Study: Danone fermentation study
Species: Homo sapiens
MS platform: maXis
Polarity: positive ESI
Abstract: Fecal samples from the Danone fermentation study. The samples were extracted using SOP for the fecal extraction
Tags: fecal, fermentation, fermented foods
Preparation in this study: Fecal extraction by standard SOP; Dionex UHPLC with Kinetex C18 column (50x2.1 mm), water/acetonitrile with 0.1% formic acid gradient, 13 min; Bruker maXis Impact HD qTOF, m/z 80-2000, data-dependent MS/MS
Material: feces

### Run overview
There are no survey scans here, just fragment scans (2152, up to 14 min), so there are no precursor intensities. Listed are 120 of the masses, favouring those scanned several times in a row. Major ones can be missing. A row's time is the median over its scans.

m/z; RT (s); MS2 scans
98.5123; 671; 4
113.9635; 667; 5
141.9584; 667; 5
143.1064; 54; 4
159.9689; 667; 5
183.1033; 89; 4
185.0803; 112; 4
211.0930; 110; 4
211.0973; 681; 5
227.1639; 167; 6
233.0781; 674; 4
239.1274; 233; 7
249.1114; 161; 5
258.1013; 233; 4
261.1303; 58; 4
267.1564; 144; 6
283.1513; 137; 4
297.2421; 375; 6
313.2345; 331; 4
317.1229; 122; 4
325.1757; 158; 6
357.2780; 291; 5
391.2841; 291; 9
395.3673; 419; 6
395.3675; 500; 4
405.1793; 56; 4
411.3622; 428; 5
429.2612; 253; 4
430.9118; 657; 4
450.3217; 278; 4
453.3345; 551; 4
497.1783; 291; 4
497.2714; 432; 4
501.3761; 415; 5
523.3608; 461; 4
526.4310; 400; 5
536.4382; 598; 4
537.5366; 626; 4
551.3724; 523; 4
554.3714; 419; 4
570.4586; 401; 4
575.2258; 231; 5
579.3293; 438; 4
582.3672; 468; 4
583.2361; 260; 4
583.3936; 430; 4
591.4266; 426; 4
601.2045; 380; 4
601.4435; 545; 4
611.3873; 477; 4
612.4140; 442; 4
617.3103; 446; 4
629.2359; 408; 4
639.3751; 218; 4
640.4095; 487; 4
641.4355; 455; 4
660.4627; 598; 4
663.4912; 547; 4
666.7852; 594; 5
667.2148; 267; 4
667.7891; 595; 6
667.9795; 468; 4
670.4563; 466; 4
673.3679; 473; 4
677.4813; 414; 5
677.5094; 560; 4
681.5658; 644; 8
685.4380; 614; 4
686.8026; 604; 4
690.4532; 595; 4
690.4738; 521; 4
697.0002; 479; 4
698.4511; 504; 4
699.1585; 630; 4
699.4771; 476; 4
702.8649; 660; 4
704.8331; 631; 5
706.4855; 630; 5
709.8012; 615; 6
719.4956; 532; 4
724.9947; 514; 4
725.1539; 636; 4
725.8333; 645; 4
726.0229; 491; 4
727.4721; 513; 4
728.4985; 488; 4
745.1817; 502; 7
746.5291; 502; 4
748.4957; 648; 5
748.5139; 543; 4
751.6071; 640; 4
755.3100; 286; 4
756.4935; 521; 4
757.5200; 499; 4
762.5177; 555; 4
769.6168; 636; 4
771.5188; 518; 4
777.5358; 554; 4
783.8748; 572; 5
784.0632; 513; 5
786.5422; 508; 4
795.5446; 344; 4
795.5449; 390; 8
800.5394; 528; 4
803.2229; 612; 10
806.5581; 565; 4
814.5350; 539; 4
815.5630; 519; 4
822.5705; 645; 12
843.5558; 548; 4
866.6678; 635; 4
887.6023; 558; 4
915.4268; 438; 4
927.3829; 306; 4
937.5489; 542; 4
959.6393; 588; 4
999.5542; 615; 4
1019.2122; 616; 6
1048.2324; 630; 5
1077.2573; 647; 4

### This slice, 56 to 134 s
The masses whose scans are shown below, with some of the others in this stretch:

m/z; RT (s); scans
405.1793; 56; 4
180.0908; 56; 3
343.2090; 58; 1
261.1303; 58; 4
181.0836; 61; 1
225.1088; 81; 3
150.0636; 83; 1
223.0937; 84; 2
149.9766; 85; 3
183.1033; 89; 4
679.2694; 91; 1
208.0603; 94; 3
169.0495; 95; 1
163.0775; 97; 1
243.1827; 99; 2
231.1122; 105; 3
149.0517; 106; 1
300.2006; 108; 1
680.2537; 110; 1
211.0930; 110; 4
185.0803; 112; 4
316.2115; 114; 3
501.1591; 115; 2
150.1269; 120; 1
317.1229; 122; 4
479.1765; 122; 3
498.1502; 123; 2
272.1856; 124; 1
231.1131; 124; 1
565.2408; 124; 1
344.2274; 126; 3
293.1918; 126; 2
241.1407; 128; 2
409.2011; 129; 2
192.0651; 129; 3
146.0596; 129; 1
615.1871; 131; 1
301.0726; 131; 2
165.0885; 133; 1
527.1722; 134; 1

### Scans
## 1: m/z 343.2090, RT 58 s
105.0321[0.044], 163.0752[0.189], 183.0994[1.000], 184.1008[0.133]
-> The ion is C16H32NaO6+.
Fragment ions:
  163.0752 C10H11O2+
  183.0994 C8H16NaO3+

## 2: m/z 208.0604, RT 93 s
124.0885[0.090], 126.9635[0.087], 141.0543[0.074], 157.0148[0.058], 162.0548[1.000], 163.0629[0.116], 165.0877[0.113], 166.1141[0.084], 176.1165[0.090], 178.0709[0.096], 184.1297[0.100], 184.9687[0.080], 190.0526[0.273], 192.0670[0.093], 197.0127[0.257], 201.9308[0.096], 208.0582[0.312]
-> The ion is C10H10NO4+.
Fragment ions:
  141.0543 C7H9O3+ (loss of C3HNO)
  162.0548 C9H8NO2+ (loss of CH2O2)
  163.0629 C9H9NO2+•
  208.0582 C10H10NO4+ precursor

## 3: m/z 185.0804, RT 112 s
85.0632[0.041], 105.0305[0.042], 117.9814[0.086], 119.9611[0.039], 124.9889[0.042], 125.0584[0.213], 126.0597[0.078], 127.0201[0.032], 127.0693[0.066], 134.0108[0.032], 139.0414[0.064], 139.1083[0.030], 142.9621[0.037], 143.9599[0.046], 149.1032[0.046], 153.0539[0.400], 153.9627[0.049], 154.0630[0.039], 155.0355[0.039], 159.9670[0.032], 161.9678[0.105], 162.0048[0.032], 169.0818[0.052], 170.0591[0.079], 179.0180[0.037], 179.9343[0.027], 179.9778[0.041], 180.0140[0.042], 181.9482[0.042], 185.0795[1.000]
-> Likely formula C9H12O4 ([M+H]+, ion C9H13O4+).

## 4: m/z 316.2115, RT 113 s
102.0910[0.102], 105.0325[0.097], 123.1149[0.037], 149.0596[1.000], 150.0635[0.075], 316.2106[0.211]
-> Likely formula C16H29NO5 ([M+H]+, ion C16H30NO5+). This scan alone may not settle the call.
Candidates for C16H29NO5 [M+H]+, with the chance of each:
  COC(=O)CCC(=O)OCCN1C(C)(C)CC(O)CC1(C)C: 0.17
  COC(=O)CCC(=O)OC1CC(C)(C)N(CCO)C(C)(C)C1 (in silico): 0.04
  none of these: 0.79
Fragment ions:
  102.0910 C5H12NO+
  105.0325 C7H5O+
  149.0596 C9H9O2+
  316.2106 C16H30NO5+ precursor

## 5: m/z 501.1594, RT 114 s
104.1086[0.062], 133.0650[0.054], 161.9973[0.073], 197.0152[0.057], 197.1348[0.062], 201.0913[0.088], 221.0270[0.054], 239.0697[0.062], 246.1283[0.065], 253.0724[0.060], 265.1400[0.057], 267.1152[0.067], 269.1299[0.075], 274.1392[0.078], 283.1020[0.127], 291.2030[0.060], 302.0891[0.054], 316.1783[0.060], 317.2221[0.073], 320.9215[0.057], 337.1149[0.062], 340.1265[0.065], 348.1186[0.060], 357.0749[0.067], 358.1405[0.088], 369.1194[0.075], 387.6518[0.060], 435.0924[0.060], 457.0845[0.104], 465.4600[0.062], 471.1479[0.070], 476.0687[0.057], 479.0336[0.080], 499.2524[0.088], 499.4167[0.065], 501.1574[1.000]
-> Best ion formula, uncertain: C20H30NaO13+. This scan alone may not settle the call.

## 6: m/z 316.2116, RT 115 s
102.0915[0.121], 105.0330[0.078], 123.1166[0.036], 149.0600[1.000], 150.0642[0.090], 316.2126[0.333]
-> Likely formula C16H29NO5 ([M+H]+, ion C16H30NO5+). This scan alone may not settle the call.
Candidates for C16H29NO5 [M+H]+, with the chance of each:
  COC(=O)CCC(=O)OCCN1C(C)(C)CC(O)CC1(C)C: 0.17
  COC(=O)CCC(=O)OC1CC(C)(C)N(CCO)C(C)(C)C1 (in silico): 0.04
  none of these: 0.79
Fragment ions:
  102.0915 C5H12NO+
  105.0330 C7H5O+
  149.0600 C9H9O2+
  316.2126 C16H30NO5+ precursor

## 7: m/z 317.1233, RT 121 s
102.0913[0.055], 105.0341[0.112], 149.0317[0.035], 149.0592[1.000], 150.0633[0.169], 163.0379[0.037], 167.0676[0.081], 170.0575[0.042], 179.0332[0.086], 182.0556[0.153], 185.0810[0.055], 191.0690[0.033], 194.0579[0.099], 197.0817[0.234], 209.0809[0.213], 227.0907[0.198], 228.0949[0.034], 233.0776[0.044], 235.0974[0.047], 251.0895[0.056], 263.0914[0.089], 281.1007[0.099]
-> The ion is C14H21O8+. Possibly formed in the source.
Fragment ions:
  105.0341 C7H5O+
  149.0592 C9H9O2+
  185.0810 C9H13O4+
  209.0809 C11H13O4+
  227.0907 C11H15O5+ (loss of C3H6O3)
  235.0974 C13H15O4+
  263.0914 C14H15O5+ (loss of 3 H2O)
  281.1007 C14H17O6+ (loss of 2 H2O)

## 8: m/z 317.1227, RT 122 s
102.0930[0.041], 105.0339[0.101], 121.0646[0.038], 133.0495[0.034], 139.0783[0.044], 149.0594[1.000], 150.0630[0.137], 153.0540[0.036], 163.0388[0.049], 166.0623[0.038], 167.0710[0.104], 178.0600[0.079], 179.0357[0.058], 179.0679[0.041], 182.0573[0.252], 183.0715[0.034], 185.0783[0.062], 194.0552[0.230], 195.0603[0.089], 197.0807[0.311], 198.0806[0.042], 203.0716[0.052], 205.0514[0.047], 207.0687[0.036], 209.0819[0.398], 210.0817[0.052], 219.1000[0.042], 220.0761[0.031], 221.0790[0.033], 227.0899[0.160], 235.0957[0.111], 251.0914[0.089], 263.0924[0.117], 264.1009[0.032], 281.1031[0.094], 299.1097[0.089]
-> The ion is C14H21O8+. Possibly formed in the source.
Fragment ions:
  105.0339 C7H5O+
  149.0594 C9H9O2+
  163.0388 C9H7O3+
  167.0710 C9H11O3+
  182.0573 C9H10O4+•
  197.0807 C10H13O4+
  235.0957 C13H15O4+
  251.0914 C13H15O5+
  263.0924 C14H15O5+ (loss of 3 H2O)
  281.1031 C14H17O6+ (loss of 2 H2O)

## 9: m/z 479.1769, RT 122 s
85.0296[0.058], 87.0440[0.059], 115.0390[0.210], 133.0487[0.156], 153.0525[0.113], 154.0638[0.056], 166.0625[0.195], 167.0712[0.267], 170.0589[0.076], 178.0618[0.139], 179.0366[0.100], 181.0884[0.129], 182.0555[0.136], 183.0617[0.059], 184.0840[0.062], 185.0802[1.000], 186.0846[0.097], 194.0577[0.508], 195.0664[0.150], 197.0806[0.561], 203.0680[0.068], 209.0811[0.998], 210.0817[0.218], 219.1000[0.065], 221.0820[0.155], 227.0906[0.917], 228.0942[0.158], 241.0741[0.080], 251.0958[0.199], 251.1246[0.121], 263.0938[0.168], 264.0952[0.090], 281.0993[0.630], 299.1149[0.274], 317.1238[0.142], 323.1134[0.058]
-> [M+H]+ of C20H30O13; probably Kelampayoside A, COc1cc(OC2OC(COC3OCC(O)(CO)C3O)C(O)C(O)C2O)cc(OC)c1OC or a near isomer. Likely class: Organooxygen compounds.
Candidates for C20H30O13 [M+H]+, with the chance of each:
  Kelampayoside A, COc1cc(OC2OC(COC3OCC(O)(CO)C3O)C(O)C(O)C2O)cc(OC)c1OC: 0.24
  COc1cc(OC2OC(COC3OCC(O)C(O)C3O)C(O)C(O)C2O)cc(OC)c1OC: 0.03
  none of these: 0.73
Fragment ions:
  87.0440 C4H7O2+
  115.0390 C5H7O3+
  133.0487 C5H9O4+
  166.0625 C9H10O3+•
  178.0618 C10H10O3+•
  185.0802 C9H13O4+
  194.0577 C10H10O4+•
  197.0806 C10H13O4+
  209.0811 C11H13O4+
  227.0906 C11H15O5+
  317.1238 C14H21O8+

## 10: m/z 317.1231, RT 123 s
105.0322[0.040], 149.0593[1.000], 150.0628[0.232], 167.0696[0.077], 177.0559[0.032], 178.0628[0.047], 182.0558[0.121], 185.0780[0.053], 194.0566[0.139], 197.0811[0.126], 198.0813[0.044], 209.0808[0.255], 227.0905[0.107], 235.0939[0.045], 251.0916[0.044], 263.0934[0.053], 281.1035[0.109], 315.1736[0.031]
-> The ion is C14H21O8+. Possibly formed in the source.
Fragment ions:
  149.0593 C9H9O2+
  167.0696 C9H11O3+
  194.0566 C10H10O4+•
  197.0811 C10H13O4+
  209.0808 C11H13O4+
  227.0905 C11H15O5+ (loss of C3H6O3)
  251.0916 C13H15O5+

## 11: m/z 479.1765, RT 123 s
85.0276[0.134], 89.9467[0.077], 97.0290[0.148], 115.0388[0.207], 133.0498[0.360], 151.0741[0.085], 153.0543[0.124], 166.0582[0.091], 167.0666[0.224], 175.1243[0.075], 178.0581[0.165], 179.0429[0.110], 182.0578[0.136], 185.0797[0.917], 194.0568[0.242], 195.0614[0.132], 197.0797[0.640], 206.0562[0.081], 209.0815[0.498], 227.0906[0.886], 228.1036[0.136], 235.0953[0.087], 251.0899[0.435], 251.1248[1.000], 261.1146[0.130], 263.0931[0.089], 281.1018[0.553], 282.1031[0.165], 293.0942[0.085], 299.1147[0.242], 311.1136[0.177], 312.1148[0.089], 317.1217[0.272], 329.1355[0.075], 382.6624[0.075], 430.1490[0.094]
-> The ion is C20H31O13+. Likely class: Organooxygen compounds.
Fragment ions:
  85.0276 C4H5O2+
  97.0290 C5H5O2+
  115.0388 C5H7O3+
  133.0498 C5H9O4+
  153.0543 C8H9O3+
  182.0578 C9H10O4+•
  185.0797 C9H13O4+
  194.0568 C10H10O4+•
  197.0797 C10H13O4+
  209.0815 C11H13O4+
  227.0906 C11H15O5+
  235.0953 C13H15O4+
  281.1018 C14H17O6+
  311.1136 C15H19O7+
  317.1217 C14H21O8+

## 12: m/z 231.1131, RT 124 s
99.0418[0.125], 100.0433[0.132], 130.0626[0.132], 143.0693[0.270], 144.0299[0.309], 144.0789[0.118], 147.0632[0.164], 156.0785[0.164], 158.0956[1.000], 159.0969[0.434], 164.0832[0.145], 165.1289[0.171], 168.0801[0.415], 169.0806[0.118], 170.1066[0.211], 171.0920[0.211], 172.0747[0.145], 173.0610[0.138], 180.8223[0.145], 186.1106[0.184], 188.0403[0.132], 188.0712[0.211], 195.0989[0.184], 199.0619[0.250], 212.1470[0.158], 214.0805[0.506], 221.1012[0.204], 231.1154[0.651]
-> Neutral losses: C2H4O2 to 171.0920. Low-mass fragments fit 171.0920 C11H11N2+, 158.0956 C11H12N+.

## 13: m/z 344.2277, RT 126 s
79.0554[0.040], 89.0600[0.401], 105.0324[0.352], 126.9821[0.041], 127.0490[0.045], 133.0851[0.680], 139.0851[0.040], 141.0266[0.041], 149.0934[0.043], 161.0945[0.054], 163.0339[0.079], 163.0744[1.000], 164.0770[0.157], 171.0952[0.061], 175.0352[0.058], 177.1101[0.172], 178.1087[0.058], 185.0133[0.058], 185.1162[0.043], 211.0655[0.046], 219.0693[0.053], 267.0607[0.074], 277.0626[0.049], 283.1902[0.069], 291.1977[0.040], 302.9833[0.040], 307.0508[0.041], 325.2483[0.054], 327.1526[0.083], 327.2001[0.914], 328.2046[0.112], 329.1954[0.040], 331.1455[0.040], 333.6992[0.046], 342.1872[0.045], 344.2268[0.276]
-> Tentatively heptaethylene glycol, OCCOCCOCCOCCOCCOCCOCCO (C14H30O8, [M+NH4]+). This scan alone may not settle the call.
Candidates for C14H30O8 [M+NH4]+, with the chance of each:
  heptaethylene glycol, OCCOCCOCCOCCOCCOCCOCCO: 0.52
  none of these: 0.48
Fragment ions:
  89.0600 C4H9O2+
  133.0851 C6H13O3+
  163.0744 C10H11O2+
  185.1162 C10H17O3+
  327.2001 C14H31O8+ (loss of NH3)
  344.2268 C14H34NO8+ precursor

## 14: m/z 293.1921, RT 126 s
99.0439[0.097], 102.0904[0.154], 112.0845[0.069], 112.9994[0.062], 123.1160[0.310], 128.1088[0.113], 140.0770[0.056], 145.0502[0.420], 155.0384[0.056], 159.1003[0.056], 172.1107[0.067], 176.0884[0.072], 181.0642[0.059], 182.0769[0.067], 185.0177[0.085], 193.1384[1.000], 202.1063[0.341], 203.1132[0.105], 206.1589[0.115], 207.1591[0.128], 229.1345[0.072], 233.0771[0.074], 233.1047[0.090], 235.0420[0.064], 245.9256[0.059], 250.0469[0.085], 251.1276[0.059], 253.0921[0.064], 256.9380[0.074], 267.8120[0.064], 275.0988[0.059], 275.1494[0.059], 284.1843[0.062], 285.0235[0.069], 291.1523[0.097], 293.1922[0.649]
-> Low-mass fragments fit 123.1160 C9H15+.

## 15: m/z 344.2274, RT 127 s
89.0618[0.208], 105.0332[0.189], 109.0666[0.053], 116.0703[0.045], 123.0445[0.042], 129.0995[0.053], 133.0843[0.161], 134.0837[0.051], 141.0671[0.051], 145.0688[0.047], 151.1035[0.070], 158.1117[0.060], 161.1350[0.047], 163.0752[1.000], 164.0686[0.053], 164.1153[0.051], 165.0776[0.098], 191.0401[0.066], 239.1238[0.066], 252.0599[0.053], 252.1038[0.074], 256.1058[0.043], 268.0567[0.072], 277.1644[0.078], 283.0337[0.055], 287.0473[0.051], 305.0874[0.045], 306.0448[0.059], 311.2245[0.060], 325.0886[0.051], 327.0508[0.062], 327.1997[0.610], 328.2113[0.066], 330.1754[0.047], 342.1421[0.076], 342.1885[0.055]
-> Tentatively heptaethylene glycol, OCCOCCOCCOCCOCCOCCOCCO (C14H30O8, [M+NH4]+).
Candidates for C14H30O8 [M+NH4]+, with the chance of each:
  heptaethylene glycol, OCCOCCOCCOCCOCCOCCOCCO: 0.58
  none of these: 0.42
Fragment ions:
  105.0332 C7H5O+
  123.0445 C7H7O2+
  163.0752 C10H11O2+
  277.1644 C13H25O6+
  327.1997 C14H31O8+ (loss of NH3)

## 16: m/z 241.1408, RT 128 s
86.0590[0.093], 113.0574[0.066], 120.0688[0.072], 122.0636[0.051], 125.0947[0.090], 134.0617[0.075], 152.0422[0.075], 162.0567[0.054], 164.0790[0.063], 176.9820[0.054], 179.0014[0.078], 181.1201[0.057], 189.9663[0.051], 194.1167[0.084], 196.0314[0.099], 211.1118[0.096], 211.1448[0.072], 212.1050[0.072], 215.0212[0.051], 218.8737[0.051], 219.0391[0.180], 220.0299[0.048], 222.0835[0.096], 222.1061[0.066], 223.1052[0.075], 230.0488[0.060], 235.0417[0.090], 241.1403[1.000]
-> Best ion formula, uncertain: C11H22NaO4+. This scan alone may not settle the call.

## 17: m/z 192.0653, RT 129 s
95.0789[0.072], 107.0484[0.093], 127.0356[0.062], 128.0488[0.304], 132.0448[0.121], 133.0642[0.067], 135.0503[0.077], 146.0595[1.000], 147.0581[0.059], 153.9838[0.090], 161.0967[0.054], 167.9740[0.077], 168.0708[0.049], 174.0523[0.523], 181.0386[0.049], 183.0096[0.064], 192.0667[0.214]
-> Tentatively (2-oxo-2,3-dihydro-1H-indol-3-yl)acetic acid, O=C(O)CC1C(O)=Nc2ccccc21 (C10H9NO3, [M+H]+). This scan alone may not settle the call.
Candidates for C10H9NO3 [M+H]+, with the chance of each:
  (2-oxo-2,3-dihydro-1H-indol-3-yl)acetic acid, O=C(O)CC1C(O)=Nc2ccccc21: 0.57
  5-hydroxyindole-3-acetic acid, O=C(O)Cc1c[nH]c2ccc(O)cc12: 0.04
  none of these: 0.39
Fragment ions:
  107.0484 C7H7O+ (loss of C3H3NO2)
  128.0488 C9H6N+ (loss of CH2O2 + H2O)
  132.0448 C8H6NO+ (loss of C2H4O2)
  133.0642 C9H9O+ (loss of CHNO2)
  146.0595 C9H8NO+ (loss of CH2O2)
  192.0667 C10H10NO3+ precursor

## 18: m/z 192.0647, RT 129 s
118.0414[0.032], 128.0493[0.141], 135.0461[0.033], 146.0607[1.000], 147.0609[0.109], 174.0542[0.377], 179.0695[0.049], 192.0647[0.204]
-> [M+H]+ of C10H9NO3, probably (2-oxo-2,3-dihydro-1H-indol-3-yl)acetic acid, O=C(O)CC1C(O)=Nc2ccccc21. Likely class: Indoles and derivatives.
Candidates for C10H9NO3 [M+H]+, with the chance of each:
  (2-oxo-2,3-dihydro-1H-indol-3-yl)acetic acid, O=C(O)CC1C(O)=Nc2ccccc21: 0.78
  4-hydroxy-1,2-dihydroquinoline-2-carboxylic acid, O=C(O)C1C=C(O)c2ccccc2N1: 0.03
  none of these: 0.19
Fragment ions:
  128.0493 C9H6N+ (loss of CH2O2 + H2O)
  146.0607 C9H8NO+ (loss of CH2O2)
  174.0542 C10H8NO2+ (loss of H2O)
  192.0647 C10H10NO3+ precursor

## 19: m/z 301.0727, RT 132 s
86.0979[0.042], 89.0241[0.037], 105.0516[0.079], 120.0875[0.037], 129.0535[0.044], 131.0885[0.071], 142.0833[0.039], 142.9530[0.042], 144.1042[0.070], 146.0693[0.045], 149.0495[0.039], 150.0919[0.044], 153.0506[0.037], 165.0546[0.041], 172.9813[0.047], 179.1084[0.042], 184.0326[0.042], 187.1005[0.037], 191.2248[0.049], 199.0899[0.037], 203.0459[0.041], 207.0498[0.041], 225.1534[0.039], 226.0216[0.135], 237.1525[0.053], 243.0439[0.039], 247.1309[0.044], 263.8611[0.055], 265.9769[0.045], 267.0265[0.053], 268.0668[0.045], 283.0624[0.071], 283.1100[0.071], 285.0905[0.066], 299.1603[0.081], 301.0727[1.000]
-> Best ion formula, uncertain: C16H14ClN2O2+. This scan alone may not settle the call.

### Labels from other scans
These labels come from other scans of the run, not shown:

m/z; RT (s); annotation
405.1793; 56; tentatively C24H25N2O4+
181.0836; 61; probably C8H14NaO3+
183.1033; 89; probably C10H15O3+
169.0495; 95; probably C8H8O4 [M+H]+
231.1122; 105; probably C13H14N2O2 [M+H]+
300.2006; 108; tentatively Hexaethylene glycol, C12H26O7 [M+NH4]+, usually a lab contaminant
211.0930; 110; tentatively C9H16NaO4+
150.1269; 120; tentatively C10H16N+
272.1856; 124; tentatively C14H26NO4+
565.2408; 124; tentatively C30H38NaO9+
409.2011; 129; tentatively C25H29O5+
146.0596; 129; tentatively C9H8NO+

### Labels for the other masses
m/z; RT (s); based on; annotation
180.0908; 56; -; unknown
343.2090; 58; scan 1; C16H32NaO6+
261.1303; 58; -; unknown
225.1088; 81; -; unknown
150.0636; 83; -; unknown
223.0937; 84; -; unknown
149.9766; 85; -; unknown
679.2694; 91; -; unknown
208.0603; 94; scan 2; C10H10NO4+
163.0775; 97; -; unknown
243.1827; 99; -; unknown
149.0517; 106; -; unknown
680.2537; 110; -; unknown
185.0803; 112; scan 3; probably C9H12O4 [M+H]+
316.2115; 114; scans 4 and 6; probably C16H29NO5 [M+H]+
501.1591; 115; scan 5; tentatively C20H30NaO13+
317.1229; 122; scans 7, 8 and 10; C14H21O8+
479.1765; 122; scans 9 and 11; likely Kelampayoside A or an isomer, C20H30O13 [M+H]+
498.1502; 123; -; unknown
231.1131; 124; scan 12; unknown
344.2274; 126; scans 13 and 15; tentatively heptaethylene glycol, C14H30O8 [M+NH4]+, usually a lab contaminant
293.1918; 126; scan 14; unknown
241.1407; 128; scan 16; tentatively C11H22NaO4+
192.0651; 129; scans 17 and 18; likely (2-oxo-2,3-dihydro-1H-indol-3-yl)acetic acid, C10H9NO3 [M+H]+
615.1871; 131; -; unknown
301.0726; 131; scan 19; tentatively C16H14ClN2O2+
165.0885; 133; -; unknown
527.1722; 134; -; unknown